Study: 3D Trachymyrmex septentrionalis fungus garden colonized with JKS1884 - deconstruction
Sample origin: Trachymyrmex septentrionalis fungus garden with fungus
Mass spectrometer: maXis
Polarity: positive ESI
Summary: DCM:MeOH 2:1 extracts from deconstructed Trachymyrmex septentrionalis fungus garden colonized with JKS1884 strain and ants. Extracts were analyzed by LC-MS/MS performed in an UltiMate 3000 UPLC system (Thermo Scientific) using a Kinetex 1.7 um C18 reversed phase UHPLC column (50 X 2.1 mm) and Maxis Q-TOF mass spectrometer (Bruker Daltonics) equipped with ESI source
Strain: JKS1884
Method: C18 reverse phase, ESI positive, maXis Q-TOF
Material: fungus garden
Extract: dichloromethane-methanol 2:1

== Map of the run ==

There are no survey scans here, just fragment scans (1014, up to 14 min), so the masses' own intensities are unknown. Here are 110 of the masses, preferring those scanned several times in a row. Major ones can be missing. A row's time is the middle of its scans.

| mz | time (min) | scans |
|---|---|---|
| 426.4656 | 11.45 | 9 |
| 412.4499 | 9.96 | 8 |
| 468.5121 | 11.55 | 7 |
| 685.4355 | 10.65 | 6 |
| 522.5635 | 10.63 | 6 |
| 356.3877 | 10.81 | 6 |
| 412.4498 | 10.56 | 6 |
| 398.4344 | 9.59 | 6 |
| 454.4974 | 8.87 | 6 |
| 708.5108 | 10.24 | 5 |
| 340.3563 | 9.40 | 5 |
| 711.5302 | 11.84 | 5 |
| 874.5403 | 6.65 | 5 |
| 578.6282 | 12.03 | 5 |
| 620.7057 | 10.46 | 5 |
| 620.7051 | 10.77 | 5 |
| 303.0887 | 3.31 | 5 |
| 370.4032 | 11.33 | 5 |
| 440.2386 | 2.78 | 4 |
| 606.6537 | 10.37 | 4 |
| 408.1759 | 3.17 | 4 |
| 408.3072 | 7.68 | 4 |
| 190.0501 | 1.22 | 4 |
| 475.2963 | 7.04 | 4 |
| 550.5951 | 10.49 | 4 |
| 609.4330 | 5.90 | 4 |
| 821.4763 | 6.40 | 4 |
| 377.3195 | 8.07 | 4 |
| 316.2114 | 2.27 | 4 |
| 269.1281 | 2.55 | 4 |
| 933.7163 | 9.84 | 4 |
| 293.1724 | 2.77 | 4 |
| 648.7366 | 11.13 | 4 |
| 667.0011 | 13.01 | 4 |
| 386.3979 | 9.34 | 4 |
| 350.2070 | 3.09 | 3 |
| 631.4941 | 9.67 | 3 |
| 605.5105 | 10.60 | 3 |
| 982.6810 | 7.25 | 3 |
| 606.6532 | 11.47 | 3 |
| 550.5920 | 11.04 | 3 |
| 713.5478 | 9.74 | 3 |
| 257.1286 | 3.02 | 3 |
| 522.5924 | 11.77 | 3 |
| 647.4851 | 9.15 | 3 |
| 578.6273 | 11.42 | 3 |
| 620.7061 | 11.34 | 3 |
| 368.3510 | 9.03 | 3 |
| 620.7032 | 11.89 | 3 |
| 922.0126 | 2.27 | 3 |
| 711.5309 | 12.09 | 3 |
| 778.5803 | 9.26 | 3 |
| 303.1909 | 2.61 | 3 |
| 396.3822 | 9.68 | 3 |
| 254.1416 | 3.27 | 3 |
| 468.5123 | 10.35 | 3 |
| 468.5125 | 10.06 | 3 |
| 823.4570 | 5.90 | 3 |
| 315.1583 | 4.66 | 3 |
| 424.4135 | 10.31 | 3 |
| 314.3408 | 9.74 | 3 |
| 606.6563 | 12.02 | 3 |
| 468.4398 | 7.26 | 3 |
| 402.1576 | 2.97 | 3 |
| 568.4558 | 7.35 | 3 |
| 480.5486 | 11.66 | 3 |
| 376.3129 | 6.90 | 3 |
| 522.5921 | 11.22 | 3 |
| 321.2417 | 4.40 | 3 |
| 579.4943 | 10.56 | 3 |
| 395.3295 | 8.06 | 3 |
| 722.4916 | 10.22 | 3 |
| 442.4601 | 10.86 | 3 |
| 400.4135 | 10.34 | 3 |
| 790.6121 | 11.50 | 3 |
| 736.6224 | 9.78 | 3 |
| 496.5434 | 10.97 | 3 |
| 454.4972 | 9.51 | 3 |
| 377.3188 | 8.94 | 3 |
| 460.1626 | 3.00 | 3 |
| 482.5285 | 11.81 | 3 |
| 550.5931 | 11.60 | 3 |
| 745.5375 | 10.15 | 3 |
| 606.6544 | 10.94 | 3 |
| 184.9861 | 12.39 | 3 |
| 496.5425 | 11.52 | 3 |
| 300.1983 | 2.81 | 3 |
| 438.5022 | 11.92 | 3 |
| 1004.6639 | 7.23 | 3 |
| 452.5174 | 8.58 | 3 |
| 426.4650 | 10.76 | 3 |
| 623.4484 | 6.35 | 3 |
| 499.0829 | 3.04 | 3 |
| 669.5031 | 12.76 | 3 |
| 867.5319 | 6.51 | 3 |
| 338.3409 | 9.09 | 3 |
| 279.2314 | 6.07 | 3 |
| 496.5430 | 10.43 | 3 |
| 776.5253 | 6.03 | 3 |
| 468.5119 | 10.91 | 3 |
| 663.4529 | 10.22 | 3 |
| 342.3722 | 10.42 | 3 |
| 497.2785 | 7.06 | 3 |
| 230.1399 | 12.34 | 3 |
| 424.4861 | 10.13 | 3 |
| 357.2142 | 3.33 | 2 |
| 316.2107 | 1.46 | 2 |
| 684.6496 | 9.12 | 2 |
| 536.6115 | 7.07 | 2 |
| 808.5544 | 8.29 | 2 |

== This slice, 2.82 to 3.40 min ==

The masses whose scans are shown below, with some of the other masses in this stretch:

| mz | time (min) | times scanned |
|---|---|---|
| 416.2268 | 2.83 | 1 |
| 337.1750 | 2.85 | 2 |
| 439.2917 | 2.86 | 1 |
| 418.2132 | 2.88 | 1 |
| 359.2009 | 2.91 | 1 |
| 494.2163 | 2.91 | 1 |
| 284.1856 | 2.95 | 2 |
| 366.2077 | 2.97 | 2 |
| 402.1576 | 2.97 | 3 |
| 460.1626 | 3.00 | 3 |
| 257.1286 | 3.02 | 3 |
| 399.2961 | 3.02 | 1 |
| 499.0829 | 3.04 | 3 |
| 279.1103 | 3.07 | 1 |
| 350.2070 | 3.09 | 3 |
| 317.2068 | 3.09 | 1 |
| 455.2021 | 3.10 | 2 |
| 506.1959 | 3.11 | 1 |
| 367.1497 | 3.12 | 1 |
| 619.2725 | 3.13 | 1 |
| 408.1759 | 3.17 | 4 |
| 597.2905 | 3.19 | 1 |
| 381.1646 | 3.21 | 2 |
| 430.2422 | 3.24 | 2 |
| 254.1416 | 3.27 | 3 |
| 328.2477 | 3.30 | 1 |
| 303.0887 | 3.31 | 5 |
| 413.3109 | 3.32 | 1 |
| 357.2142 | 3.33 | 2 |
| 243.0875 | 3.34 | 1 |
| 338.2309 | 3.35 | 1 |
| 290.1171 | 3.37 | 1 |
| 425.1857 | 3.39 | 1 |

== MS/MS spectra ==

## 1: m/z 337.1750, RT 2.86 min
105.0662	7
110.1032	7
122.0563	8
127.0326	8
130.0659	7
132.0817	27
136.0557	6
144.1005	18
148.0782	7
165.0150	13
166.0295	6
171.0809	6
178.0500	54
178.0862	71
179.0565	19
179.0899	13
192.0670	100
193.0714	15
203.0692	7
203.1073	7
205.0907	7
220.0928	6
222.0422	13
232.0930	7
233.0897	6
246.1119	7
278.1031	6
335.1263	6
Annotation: Ion formula C17H25N2O5+; adduct and structure open. A better scan would help confirm this.

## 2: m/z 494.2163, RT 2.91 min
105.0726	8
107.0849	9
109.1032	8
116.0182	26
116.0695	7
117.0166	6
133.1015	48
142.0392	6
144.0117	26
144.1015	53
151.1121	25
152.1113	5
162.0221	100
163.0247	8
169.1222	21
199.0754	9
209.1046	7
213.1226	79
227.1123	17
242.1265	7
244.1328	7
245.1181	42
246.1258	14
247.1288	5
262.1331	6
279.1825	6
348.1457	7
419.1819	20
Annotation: Ion C20H36N3O9S+, likely [M+H]+ of C20H35N3O9S; structure open.
Peak formulas, by exact mass: 105.0726: C5H13S+ | 107.0849: C8H11+ | 133.1015: C10H13+ | 144.0117: C5H6NO2S+ | 144.1015: C7H14NO2+ | 151.1121: C10H15O+ | 162.0221: C5H8NO3S+ | 169.1222: C10H17O2+ | 213.1226: C10H17N2O3+ | 227.1123: C8H19O7+ | 244.1328: C15H18NO2+ | 245.1181: C15H17O3+ | 246.1258: C15H18O3+• | 262.1331: C17H16N3+

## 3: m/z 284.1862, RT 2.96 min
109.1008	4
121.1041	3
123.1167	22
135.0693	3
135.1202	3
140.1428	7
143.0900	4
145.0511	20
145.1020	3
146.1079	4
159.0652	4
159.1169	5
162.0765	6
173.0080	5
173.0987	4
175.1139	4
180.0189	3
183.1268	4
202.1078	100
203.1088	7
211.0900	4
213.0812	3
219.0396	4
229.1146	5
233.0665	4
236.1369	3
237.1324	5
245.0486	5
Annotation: Ion formula probably C15H26NO4+. A better scan would help confirm this.
Peak formulas, by exact mass: 123.1167: C9H15+ | 140.1428: C9H18N+ | 159.1169: C12H15+ | 162.0765: C6H12NO4+ | 202.1078: C9H16NO4+ loss of C6H10

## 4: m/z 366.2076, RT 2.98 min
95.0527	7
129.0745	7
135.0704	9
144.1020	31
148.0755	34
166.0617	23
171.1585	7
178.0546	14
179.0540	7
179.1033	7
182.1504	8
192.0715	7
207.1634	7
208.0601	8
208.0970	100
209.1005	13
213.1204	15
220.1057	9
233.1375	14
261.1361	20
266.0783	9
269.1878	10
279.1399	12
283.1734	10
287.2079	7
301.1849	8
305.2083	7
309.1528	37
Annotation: Ion formula probably C23H28NO3+. A better scan would help confirm this.
Peak formulas, by exact mass: 144.1020: C7H14NO2+ | 148.0755: C9H10NO+ | 208.0970: C11H14NO3+ | 261.1361: C15H19NO3+• | 279.1399: C19H19O2+ loss of C4H9NO

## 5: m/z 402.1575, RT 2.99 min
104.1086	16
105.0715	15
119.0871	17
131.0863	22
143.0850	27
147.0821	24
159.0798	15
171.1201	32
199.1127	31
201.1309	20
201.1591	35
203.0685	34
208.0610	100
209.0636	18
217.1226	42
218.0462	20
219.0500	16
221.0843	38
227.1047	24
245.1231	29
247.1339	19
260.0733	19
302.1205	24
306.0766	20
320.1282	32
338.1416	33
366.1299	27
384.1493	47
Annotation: Ion formula probably C18H28NO7S+.
Peak formulas, by exact mass: 131.0863: C10H11+ | 143.0850: C11H11+ | 159.0798: C11H11O+ | 171.1201: C10H19S+ | 199.1127: C14H15O+ | 201.1309: C11H21OS+ | 208.0610: C10H10NO4+ | 217.1226: C14H17O2+ | 218.0462: C11H8NO4+ | 219.0500: C8H11O7+ | 221.0843: C9H17O4S+ | 245.1231: C15H19NS+• | 247.1339: C15H19O3+ | 302.1205: C17H20NO2S+ | 306.0766: C12H18O7S+• | 338.1416: C17H24NO4S+ loss of CH2O2 + H2O | 384.1493: C18H26NO6S+ loss of H2O

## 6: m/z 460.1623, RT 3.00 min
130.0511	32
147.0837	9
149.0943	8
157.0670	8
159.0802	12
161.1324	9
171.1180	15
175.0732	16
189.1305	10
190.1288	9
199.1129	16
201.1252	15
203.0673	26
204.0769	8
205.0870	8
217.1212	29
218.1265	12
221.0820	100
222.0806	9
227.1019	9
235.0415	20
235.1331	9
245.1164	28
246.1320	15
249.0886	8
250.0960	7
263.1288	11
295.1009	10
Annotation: Small ions: 171.1180 C13H15+, 161.1324 C12H17+.

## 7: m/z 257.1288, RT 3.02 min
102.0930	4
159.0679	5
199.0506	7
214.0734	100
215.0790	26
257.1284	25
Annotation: Ion formula C15H17N2O2+; adduct and structure open.
Peak formulas, by exact mass: 199.0506: C11H7N2O2+ loss of C4H10 | 214.0734: C12H10N2O2+• | 257.1284: C15H17N2O2+ (precursor)

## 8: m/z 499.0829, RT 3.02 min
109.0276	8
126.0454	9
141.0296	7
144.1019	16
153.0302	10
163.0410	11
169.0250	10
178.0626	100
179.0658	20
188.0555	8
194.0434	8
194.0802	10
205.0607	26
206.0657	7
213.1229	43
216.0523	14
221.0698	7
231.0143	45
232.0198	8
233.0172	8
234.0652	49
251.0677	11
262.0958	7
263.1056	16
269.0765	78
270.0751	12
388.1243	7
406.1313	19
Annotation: Likely calcium adduct ion: CaC16H24N2O12Na+.

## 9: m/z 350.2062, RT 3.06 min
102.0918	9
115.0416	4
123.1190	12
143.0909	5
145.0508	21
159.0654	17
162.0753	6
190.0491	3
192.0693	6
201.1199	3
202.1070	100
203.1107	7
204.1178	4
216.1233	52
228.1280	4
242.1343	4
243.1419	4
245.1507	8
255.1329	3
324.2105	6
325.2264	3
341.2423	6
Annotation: Ion formula probably C18H28N3O4+. A better scan would help confirm this.
Peak formulas, by exact mass: 102.0918: C5H12NO+ | 159.0654: C7H11O4+ | 202.1070: C9H16NO4+ | 216.1233: C10H18NO4+ | 245.1507: C11H21N2O4+

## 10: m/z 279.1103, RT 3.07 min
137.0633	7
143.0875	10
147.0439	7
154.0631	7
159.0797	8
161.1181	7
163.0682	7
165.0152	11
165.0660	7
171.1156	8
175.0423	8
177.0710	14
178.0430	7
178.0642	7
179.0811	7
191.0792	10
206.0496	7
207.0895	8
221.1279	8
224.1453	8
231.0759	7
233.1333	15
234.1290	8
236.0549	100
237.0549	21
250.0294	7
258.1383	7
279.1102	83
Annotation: Ion C15H16N2NaO2+, likely [M+Na]+ of C15H16N2O2; structure open. Another ion of the same compound would help confirm this.
Peak formulas, by exact mass: 147.0439: C9H7O2+ | 154.0631: C9H9NNa+ | 165.0660: C8H9N2O2+ | 177.0710: C14H9+ | 179.0811: C9H11N2O2+ | 191.0792: C8H12N2NaO2+ loss of C7H4 | 207.0895: C12H12N2Na+ loss of C3H4O2 | 236.0549: C12H9N2NaO2+• | 279.1102: C15H16N2NaO2+ (precursor)

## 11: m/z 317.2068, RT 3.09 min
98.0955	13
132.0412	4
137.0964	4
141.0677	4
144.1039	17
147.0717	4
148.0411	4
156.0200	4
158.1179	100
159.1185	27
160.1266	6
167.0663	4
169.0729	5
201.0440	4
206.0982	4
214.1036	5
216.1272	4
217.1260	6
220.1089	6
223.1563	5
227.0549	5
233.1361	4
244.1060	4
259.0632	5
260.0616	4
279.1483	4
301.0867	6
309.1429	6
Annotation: Ion C15H29N2O5+, likely [M+H]+ of C15H28N2O5; structure open. Likely class: Carboxylic acids and derivatives. A better scan would help confirm this.
Peak formulas, by exact mass: 158.1179: C8H16NO2+

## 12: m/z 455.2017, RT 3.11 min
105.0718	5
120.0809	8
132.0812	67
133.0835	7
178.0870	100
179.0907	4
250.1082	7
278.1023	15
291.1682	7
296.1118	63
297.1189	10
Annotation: Small ions: 132.0812 C9H10N+, 120.0809 C8H10N+.

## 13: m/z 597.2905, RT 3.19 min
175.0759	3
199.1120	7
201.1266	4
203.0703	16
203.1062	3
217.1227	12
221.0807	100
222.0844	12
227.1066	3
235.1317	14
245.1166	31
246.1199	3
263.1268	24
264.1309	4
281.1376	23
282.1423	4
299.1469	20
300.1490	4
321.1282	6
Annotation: Ion formula probably C30H45O12+.
Peak formulas, by exact mass: 199.1120: C14H15O+ | 203.0703: C12H11O3+ | 217.1227: C14H17O2+ | 221.0807: C12H13O4+ | 245.1166: C15H17O3+ | 263.1268: C15H19O4+ | 281.1376: C15H21O5+ | 321.1282: C24H17O+

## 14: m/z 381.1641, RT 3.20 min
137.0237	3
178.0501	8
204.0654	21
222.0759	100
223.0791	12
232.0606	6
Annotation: Ion C18H25N2O7+, likely [M+H]+ of C18H24N2O7; structure open.
Peak formulas, by exact mass: 178.0501: C9H8NO3+ | 204.0654: C11H10NO3+ | 222.0759: C11H12NO4+ | 232.0606: C12H10NO4+

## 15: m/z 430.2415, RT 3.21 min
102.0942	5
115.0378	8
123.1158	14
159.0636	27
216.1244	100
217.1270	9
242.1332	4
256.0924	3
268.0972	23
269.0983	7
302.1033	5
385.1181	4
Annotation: Ion formula probably C21H36NO8+. A better scan would help confirm this.
Peak formulas, by exact mass: 216.1244: C10H18NO4+

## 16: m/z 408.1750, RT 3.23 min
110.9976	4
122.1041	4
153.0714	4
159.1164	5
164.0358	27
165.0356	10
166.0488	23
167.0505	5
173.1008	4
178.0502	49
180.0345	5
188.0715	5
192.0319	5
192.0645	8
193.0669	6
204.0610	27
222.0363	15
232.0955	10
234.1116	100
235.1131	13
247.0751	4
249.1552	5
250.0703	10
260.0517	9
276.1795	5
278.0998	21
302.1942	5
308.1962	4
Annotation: Ion C19H26N3O7+, likely [M+H]+ of C19H25N3O7; structure open. Likely class: Carboxylic acids and derivatives. A better scan would help confirm this.
Peak formulas, by exact mass: 159.1164: C12H15+ | 178.0502: C9H8NO3+ | 188.0715: C11H10NO2+ | 204.0610: C6H10N3O5+ | 222.0363: C5H8N3O7+ | 234.1116: C13H16NO3+ | 247.0751: C17H11O2+ | 250.0703: C12H12NO5+ | 260.0517: C8H10N3O7+ | 278.0998: C9H16N3O7+ | 308.1962: C16H26N3O3+ loss of C3O4

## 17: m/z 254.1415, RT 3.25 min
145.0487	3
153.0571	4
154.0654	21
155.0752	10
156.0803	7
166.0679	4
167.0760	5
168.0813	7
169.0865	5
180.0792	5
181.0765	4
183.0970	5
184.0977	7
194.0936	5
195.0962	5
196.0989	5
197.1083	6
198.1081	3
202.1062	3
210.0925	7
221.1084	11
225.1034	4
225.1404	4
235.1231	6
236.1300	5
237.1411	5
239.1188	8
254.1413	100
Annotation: No confident match or formula.

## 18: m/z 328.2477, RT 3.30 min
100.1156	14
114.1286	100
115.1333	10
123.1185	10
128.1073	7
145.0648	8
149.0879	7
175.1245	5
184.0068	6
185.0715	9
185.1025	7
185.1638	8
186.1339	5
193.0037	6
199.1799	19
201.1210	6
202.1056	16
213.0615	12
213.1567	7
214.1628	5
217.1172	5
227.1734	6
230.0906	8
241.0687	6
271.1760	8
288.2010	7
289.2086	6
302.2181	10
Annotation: Ion formula C18H34NO4+; adduct and structure open.
Peak formulas, by exact mass: 114.1286: C7H16N+ | 128.1073: C7H14NO+ | 145.0648: C10H9O+

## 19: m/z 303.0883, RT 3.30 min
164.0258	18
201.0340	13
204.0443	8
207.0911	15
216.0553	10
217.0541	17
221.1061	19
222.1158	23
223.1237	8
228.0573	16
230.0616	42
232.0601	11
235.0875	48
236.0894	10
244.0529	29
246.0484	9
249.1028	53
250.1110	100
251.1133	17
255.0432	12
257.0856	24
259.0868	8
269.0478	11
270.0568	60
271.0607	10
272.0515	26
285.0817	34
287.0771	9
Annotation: Precursor loses C2H5NO2 to 228.0573. Ranked ion formulas (unconfirmed): C16H16ClN2O2+, score 0.86. If right, neutral C16H15ClN2O2, [M+H]+. Assuming C16H16ClN2O2+: assigned ions: 269.0478 C15H10ClN2O+, 257.0856 C15H14ClN2+, 249.1028 C16H13N2O+, 244.0529 C14H11ClNO+, 228.0573 C14H11ClN+, 223.1237 C15H15N2+, 217.0541 C12H10ClN2+, 207.0911 C14H11N2+, 164.0258 C9H7ClN+.

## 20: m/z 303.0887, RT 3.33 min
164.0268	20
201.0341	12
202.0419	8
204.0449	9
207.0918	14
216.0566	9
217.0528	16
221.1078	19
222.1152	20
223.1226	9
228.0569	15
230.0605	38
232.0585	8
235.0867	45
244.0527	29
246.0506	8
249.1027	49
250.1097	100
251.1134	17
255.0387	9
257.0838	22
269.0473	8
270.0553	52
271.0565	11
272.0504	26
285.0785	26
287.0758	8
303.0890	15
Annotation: Formula only (level 4): C16H15ClN2O2, [M+H]+.
Peak formulas, by exact mass: 164.0268: C9H7ClN+ | 201.0341: C12H8ClN+• | 202.0419: C12H9ClN+ | 207.0918: C14H11N2+ loss of C2H5ClO2 | 216.0566: C13H11ClN+ loss of C3H5NO2 | 217.0528: C12H10ClN2+ loss of C4H6O2 | 221.1078: C15H13N2+ loss of CH3ClO2 | 222.1152: C15H14N2+• | 223.1226: C15H15N2+ loss of CHClO2 | 228.0569: C14H11ClN+ loss of C2H5NO2 | 230.0605: C13H11ClN2+• | 235.0867: C15H11N2O+ | 244.0527: C14H11ClNO+ loss of C2H5NO | 249.1027: C16H13N2O+ | 250.1097: C16H14N2O+• | 257.0838: C15H14ClN2+ loss of CH2O2 | 269.0473: C15H10ClN2O+ | 270.0553: C15H11ClN2O+• | 285.0785: C16H14ClN2O+ loss of H2O | 303.0890: C16H16ClN2O2+ (precursor)

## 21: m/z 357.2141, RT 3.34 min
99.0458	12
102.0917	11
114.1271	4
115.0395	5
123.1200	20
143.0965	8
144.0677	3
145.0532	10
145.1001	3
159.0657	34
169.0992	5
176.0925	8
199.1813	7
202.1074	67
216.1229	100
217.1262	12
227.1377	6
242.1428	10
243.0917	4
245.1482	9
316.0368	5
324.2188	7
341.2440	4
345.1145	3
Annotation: Likely magnesium adduct ion: MgC17H34N2O2Cl+.

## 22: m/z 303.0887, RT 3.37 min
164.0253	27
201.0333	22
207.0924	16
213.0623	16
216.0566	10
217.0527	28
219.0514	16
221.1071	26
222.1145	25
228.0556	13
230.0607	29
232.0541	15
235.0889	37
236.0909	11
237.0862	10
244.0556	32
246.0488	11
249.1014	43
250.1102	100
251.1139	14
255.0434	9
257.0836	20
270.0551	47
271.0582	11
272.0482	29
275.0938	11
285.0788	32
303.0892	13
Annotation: Best formula C16H15ClN2O2 as [M+H]+; not identified further.
Peak formulas, by exact mass: 201.0333: C12H8ClN+• | 207.0924: C14H11N2+ loss of C2H5ClO2 | 217.0527: C12H10ClN2+ loss of C4H6O2 | 221.1071: C15H13N2+ loss of CH3ClO2 | 222.1145: C15H14N2+• | 230.0607: C13H11ClN2+• | 235.0889: C14H16ClO+ loss of C2N2O | 249.1014: C16H13N2O+ | 250.1102: C16H14N2O+• | 257.0836: C15H14ClN2+ loss of CH2O2 | 270.0551: C15H11ClN2O+• | 272.0482: C15H11ClNO2+ loss of CH5N | 275.0938: C15H16ClN2O+ loss of CO | 285.0788: C16H14ClN2O+ loss of H2O | 303.0892: C16H16ClN2O2+ (precursor)

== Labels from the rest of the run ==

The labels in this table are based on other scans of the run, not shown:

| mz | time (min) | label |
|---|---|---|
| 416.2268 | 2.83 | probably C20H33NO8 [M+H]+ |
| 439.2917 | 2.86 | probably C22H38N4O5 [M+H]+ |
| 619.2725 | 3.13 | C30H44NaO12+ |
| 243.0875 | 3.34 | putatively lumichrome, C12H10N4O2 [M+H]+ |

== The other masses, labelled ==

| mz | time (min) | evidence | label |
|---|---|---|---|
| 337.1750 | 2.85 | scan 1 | probably C17H25N2O5+ |
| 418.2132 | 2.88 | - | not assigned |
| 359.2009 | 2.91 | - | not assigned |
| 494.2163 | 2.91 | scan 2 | probably C20H35N3O9S [M+H]+ |
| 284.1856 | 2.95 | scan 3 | tentatively C15H26NO4+ |
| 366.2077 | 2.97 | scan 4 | tentatively C23H28NO3+ |
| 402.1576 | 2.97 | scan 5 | tentatively C18H28NO7S+ |
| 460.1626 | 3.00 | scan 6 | not assigned |
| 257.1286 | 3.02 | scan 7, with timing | probably [M+H]+ of the molecule that gives 279.1103 (C15H16N2O2) |
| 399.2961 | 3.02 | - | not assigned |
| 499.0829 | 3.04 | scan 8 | probably a calcium adduct ion |
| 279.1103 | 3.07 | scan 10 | probably C15H16N2O2 [M+Na]+ |
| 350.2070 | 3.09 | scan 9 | tentatively C18H28N3O4+ |
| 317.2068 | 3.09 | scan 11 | probably C15H28N2O5 [M+H]+ |
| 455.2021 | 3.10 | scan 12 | not assigned |
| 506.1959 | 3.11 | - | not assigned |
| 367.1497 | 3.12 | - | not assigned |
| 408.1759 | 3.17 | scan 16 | probably C19H25N3O7 [M+H]+ |
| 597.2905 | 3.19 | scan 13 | tentatively C30H45O12+ |
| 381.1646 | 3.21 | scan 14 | probably C18H24N2O7 [M+H]+ |
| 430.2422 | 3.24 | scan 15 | tentatively C21H36NO8+ |
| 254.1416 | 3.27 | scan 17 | not assigned |
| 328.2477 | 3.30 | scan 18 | C18H34NO4+ |
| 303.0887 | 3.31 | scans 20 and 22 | probably C16H15ClN2O2 [M+H]+ |
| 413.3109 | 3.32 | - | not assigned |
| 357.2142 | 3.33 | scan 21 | probably a magnesium adduct ion |
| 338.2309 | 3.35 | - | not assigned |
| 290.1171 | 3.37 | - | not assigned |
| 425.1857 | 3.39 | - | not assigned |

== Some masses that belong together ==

- At 3.07 min, 2 masses probably come from one molecule, C15H16N2O2: 279.1103 [M+Na]+ and 257.1286 [M+H]+.